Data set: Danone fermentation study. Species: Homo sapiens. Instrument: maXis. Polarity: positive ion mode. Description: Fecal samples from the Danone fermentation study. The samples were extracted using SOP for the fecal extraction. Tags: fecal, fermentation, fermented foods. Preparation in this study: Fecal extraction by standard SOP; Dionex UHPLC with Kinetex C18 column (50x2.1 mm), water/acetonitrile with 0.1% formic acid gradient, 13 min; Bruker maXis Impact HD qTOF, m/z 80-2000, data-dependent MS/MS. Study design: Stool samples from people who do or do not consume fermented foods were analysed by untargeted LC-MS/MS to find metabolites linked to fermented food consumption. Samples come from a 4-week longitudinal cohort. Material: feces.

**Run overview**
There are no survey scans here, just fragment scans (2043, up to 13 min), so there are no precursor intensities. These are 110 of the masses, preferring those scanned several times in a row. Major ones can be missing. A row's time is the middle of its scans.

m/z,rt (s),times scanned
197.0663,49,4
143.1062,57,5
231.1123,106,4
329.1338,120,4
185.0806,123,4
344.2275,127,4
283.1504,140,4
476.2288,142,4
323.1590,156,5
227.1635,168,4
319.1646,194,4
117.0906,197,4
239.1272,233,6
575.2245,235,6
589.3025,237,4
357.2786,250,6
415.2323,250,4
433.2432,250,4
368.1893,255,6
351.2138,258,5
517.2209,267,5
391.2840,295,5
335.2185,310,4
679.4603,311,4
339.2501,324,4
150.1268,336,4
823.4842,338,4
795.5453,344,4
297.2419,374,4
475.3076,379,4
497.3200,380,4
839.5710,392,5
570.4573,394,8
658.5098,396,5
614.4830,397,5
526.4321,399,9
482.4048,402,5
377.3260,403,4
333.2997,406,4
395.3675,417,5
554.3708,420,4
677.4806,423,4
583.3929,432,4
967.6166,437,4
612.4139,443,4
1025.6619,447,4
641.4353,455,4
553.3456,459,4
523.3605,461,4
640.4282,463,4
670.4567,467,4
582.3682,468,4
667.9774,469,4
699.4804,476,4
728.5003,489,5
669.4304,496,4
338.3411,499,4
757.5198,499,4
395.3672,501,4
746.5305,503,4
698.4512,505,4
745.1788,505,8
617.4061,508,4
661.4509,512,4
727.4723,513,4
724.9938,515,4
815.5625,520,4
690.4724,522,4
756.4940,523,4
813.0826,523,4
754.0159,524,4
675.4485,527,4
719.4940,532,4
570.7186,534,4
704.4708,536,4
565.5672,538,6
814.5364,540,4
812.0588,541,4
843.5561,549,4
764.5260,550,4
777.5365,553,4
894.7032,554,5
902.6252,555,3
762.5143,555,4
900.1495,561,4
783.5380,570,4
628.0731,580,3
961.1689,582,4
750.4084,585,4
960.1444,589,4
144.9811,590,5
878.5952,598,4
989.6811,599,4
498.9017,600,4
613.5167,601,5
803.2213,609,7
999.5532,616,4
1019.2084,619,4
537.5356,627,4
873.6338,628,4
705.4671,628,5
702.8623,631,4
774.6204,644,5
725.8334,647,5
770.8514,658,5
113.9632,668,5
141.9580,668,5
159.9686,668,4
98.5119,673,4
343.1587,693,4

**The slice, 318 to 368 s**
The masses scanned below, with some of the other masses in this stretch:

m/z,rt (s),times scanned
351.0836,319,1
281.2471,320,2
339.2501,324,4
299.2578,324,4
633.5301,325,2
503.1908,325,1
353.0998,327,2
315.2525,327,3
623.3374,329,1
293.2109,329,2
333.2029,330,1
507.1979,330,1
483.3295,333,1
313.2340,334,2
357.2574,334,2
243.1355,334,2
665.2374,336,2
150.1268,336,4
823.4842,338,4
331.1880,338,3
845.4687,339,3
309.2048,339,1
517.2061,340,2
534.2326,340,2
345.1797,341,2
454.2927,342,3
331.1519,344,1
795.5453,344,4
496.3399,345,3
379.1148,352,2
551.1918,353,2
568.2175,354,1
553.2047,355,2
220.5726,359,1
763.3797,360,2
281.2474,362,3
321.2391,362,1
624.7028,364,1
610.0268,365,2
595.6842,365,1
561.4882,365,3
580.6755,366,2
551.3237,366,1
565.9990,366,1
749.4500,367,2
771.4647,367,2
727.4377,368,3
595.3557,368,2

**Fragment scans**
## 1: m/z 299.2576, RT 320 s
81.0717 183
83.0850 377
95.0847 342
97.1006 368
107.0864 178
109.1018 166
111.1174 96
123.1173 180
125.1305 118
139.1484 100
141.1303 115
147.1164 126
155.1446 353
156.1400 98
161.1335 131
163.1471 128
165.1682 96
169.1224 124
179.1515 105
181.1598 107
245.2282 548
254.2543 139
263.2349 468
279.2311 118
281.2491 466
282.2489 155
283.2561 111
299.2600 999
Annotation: Mass differences fit 2 H2O to 263.2349. Fragments with one fitting formula: 169.1224 C10H17O2+, 139.1484 C10H19+, 123.1173 C9H15+, 111.1174 C8H15+, 97.1006 C7H13+, 95.0847 C7H11+, 83.0850 C6H11+.

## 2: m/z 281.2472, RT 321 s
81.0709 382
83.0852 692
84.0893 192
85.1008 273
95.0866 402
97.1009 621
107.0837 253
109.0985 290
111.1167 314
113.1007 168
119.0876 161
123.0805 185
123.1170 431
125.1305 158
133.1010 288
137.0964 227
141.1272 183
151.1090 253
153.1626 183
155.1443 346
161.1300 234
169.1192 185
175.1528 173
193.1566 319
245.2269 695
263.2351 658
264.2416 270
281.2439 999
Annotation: Ranked ion formulas (unconfirmed): C18H33O2+, score 0.86. Assuming C18H33O2+: assigned ions: 263.2351 C18H31O+, 245.2269 C18H29+, 153.1626 C11H21+, 141.1272 C9H17O+, 137.0964 C9H13O+, 133.1010 C10H13+, 123.1170 C9H15+, 123.0805 C8H11O+, 111.1167 C8H15+, 97.1009 C7H13+, 85.1008 C6H13+, 83.0852 C6H11+. Mass differences fit H2O to 263.2351.

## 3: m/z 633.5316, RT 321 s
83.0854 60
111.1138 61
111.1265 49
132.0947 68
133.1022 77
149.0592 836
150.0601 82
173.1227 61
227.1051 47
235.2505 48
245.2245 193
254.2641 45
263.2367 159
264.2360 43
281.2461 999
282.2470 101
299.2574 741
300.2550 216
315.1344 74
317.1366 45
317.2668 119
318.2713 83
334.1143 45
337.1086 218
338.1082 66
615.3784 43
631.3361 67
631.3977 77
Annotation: Best ion formula, uncertain: C36H73O8+. (p = 0.67).
Annotated peaks: 83.0854 C6H11+ | 149.0592 C9H9O2+ | 245.2245 C18H29+ | 263.2367 C18H31O+ | 281.2461 C18H33O2+ | 299.2574 C18H35O3+ | 317.2668 C18H37O4+

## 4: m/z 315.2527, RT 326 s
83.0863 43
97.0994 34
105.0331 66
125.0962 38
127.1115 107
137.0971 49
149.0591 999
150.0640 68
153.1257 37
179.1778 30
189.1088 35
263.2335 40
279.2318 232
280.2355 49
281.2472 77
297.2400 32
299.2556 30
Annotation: Ion C18H35O4+, likely [M+H]+ of C18H34O4; structure open.

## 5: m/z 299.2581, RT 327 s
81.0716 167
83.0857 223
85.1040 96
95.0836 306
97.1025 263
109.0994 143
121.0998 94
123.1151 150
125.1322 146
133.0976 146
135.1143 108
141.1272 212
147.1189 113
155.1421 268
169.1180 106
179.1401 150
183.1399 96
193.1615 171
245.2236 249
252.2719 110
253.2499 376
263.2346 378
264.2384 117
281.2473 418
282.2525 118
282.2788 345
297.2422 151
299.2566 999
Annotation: The ion is C18H35O3+. A better scan would help confirm this.

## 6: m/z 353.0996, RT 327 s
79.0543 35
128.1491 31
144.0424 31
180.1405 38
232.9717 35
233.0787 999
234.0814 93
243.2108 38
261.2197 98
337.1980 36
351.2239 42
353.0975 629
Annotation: Ion C18H18NaO6+, likely [M+Na]+ of C18H18O6; structure open. A better scan would help confirm this. (p = 0.84).
Ranked candidates for C18H18O6 [M+Na]+: O=C(OCCOCCOC(=O)c1ccccc1O)c1ccccc1 (in silico): 0.18 | other: 0.82
Annotated peaks: 233.0787 C11H14NaO4+ | 353.0975 C18H18NaO6+ precursor

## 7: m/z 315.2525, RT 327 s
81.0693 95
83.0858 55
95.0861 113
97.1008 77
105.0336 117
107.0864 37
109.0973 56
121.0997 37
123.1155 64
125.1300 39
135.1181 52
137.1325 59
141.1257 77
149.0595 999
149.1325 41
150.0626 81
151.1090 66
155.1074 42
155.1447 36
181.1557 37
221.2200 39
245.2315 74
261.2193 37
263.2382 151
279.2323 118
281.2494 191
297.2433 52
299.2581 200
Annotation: Ion C18H35O4+, likely [M+H]+ of C18H34O4; structure open.

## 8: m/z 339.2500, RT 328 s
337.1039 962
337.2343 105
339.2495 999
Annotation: Best ion formula, uncertain: C18H36NaO4+.

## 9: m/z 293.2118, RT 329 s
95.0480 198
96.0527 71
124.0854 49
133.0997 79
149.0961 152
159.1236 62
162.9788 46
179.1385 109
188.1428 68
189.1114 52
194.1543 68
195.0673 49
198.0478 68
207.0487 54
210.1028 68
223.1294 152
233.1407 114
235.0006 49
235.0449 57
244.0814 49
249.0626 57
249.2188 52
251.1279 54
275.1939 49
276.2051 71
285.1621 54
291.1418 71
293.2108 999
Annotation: The ion is C18H29O3+. A better scan would help confirm this.

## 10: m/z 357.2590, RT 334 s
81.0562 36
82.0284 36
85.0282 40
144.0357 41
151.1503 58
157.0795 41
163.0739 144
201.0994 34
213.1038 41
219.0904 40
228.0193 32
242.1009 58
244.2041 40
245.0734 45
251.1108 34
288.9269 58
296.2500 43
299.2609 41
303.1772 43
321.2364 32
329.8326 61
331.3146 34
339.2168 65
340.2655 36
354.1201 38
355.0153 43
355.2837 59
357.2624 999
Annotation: Mass differences fit 2 H2O to 321.2364. Fragments with one fitting formula: 85.0282 C4H5O2+, 82.0284 C4H4NO+.

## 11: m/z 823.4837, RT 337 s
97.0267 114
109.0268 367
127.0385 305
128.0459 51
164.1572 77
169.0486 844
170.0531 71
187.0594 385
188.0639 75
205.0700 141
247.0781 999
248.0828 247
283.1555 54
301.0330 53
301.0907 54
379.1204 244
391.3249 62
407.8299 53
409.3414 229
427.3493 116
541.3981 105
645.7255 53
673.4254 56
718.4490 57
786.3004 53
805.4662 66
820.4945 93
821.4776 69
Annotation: Best ion formula, uncertain: C44H71O14+. A better scan would help confirm this.

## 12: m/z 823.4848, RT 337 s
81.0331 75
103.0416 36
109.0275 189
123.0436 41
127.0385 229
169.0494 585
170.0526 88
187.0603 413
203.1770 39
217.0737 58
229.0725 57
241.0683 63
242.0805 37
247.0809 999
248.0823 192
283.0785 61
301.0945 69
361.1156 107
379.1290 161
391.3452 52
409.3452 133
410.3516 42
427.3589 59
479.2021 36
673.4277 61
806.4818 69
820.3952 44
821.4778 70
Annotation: Best ion formula, uncertain: C44H71O14+. (p = 0.83).
Ranked candidates for C44H70O14 [M+H]+: CC(=O)OCC1OC(OC2C(O)C(CO)OC(OC3CCC4(C)C(CCC5(C)C4CC=C4C6CC(C)(C)CCC6(C(=O)O)CCC45C)C3(C)C)C2O)C(O)C(O)C1O: 0.10 | other: 0.90
Annotated peaks: 81.0331 C5H5O+ | 109.0275 C6H5O2+ | 123.0436 C7H7O2+ | 127.0385 C6H7O3+ | 169.0494 C8H9O4+ | 187.0603 C8H11O5+ | 247.0809 C10H15O7+ | 409.3452 C29H45O+ | 673.4277 C39H61O9+

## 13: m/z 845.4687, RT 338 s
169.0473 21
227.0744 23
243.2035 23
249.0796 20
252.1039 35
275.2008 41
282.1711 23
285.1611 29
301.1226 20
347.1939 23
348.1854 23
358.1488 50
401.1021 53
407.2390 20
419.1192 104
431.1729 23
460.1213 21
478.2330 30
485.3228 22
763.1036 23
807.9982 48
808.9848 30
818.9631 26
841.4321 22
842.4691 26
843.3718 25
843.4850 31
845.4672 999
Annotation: Best ion formula, uncertain: C44H70NaO14+. Another ion of the same compound would help confirm this.

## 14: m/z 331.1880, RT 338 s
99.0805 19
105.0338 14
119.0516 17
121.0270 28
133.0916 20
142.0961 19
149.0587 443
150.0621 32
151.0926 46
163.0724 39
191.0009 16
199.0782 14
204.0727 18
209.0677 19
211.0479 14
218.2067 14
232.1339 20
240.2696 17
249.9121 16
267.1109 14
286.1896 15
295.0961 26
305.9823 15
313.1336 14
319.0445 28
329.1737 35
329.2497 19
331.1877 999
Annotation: Best ion formula, uncertain: C18H28NaO4+. (p = 0.61).
Annotated peaks: 99.0805 C6H11O+ | 149.0587 C9H9O2+ | 163.0724 C8H12NaO2+ | 331.1877 C18H28NaO4+ precursor

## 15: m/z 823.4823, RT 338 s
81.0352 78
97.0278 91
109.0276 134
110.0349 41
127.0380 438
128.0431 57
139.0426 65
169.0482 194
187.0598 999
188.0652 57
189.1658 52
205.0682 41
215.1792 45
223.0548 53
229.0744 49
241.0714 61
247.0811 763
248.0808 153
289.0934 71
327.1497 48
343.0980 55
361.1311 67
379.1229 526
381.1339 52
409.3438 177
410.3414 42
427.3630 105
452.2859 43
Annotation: Best ion formula, uncertain: C44H71O14+. (p = 0.83).
Ranked candidates for C44H70O14 [M+H]+: CC(=O)OCC1OC(OC2C(O)C(CO)OC(OC3CCC4(C)C(CCC5(C)C4CC=C4C6CC(C)(C)CCC6(C(=O)O)CCC45C)C3(C)C)C2O)C(O)C(O)C1O: 0.19 | CC(=O)OC1C(OC2C(O)C(CO)OC(OC3CCC4(C)C(CCC5(C)C4CC=C4C6CC(C)(C)CCC6(C(=O)O)CCC45C)C3(C)C)C2O)OC(CO)C(O)C1O: 0.04 | other: 0.77
Annotated peaks: 97.0278 C5H5O2+ | 109.0276 C6H5O2+ | 127.0380 C6H7O3+ | 169.0482 C8H9O4+ | 187.0598 C8H11O5+ | 215.1792 C16H23+ | 247.0811 C10H15O7+ | 361.1311 C12H25O12+ | 379.1229 C15H23O11+ | 381.1339 C22H21O6+ | 409.3438 C29H45O+

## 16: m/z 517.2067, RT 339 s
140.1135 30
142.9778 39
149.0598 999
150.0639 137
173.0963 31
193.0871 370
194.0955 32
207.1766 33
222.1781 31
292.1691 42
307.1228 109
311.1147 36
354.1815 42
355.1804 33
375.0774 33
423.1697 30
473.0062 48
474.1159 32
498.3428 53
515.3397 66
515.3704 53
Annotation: Best ion formula, uncertain: C27H33O10+. (p = 0.67).
Ranked candidates for C27H32O10 [M+H]+: O=C(CCCC(=O)OCCOCCOC(=O)c1ccccc1)OCCOCCOC(=O)c1ccccc1 (in silico): 0.17 | other: 0.83
Annotated peaks: 149.0598 C9H9O2+

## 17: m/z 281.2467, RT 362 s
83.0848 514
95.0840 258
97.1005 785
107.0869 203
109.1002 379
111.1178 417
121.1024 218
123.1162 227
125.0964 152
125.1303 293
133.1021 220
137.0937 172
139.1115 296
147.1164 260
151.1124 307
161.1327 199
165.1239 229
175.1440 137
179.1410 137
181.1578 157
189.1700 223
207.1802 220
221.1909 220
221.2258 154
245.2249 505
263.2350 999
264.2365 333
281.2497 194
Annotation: The ion is C18H33O2+. A better scan would help confirm this. (p = 0.98).
Annotated peaks: 83.0848 C6H11+ | 97.1005 C7H13+ | 109.1002 C8H13+ | 123.1162 C9H15+ | 125.0964 C8H13O+ | 139.1115 C9H15O+ | 147.1164 C11H15+ | 181.1578 C12H21O+ | 221.2258 C16H29+ (loss of C2H4O2) | 245.2249 C18H29+ (loss of 2 H2O) | 263.2350 C18H31O+ (loss of H2O) | 281.2497 C18H33O2+ precursor

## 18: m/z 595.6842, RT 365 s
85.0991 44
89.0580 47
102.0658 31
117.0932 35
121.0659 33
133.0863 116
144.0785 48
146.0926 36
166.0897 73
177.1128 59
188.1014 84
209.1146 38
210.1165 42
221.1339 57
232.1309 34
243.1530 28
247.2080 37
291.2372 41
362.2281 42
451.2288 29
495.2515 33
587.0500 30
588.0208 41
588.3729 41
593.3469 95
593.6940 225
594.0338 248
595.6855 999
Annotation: Fragments with one fitting formula: 133.0863 C6H13O3+, 102.0658 C3H8N3O+.

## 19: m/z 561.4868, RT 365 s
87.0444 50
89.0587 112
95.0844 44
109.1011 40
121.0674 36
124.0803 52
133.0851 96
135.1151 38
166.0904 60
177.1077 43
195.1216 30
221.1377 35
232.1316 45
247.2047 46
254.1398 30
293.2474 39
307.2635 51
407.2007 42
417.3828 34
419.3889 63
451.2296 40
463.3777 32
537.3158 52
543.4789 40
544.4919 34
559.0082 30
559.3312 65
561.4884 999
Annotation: Best ion formula, uncertain: C36H65O4+.

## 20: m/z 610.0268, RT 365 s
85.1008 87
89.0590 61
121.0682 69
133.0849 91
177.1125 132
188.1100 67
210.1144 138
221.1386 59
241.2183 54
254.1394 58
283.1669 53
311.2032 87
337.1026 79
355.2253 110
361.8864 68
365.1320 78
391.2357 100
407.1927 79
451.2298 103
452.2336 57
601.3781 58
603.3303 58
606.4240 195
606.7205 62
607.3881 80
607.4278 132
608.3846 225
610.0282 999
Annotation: Fragments with one fitting formula: 89.0590 C4H9O2+, 85.1008 C6H13+.

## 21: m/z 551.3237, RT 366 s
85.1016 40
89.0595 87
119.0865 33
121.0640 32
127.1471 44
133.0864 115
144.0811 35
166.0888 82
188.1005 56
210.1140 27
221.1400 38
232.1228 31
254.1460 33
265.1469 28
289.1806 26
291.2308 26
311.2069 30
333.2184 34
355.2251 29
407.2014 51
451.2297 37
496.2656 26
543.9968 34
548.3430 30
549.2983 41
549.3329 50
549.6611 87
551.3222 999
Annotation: Fragments with one fitting formula: 144.0811 C10H10N+, 133.0864 C6H13O3+, 127.1471 C9H19+, 89.0595 C4H9O2+, 85.1016 C6H13+.

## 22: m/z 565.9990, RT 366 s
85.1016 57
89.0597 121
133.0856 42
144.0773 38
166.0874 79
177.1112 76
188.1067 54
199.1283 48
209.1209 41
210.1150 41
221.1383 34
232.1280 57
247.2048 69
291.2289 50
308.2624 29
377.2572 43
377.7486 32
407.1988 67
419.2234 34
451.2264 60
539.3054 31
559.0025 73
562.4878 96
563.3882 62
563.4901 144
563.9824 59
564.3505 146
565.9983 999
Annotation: Fragments with one fitting formula: 89.0597 C4H9O2+, 85.1016 C6H13+.

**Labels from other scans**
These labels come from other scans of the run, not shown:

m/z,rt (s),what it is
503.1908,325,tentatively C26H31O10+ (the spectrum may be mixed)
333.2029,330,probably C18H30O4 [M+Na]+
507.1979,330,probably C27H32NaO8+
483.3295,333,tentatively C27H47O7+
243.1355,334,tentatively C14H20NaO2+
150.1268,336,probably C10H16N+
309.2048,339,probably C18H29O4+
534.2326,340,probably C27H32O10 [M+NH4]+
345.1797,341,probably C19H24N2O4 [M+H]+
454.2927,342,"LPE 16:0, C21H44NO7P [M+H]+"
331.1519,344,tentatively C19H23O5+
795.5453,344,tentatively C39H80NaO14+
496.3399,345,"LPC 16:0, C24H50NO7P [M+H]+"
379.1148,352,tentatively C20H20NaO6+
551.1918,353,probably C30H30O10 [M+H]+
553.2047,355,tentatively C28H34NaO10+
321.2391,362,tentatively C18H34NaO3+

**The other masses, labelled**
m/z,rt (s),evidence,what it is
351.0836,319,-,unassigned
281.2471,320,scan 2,unassigned
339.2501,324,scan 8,tentatively C18H36NaO4+
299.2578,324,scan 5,probably C18H35O3+
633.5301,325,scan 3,tentatively C36H73O8+
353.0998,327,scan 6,probably C18H18O6 [M+Na]+
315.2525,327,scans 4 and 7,probably C18H34O4 [M+H]+
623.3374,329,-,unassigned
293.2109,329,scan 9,probably C18H29O3+
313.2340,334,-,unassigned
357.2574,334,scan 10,unassigned
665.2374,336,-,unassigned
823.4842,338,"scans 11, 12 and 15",tentatively C44H71O14+
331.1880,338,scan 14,tentatively C18H28NaO4+
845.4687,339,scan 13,tentatively C44H70NaO14+
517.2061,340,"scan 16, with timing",probably [M+H]+ of the molecule that gives 534.2326 (C27H32O10)
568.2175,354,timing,probably [M+NH4]+ of the molecule that gives 551.1918 (C30H30O10)
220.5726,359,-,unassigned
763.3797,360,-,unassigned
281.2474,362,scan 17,probably C18H33O2+
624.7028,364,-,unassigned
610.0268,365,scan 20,unassigned
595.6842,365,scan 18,unassigned
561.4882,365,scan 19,tentatively C36H65O4+
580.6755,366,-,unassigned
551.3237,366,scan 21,unassigned
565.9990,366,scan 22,unassigned
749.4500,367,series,"likely an ethoxylated polymer, one of a series with steps of C2H4O"
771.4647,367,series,"likely an ethoxylated polymer, one of a series with steps of C2H4O"
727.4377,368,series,"likely an ethoxylated polymer, one of a series with steps of C2H4O"
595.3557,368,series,"likely an ethoxylated polymer, one of a series with steps of C2H4O"

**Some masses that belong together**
- At 340 s, 2 masses probably come from one molecule, C27H32O10: 534.2326 [M+NH4]+ and 517.2061 [M+H]+.
- At 353 s, 2 masses probably come from one molecule, C30H30O10: 551.1918 [M+H]+ and 568.2175 [M+NH4]+.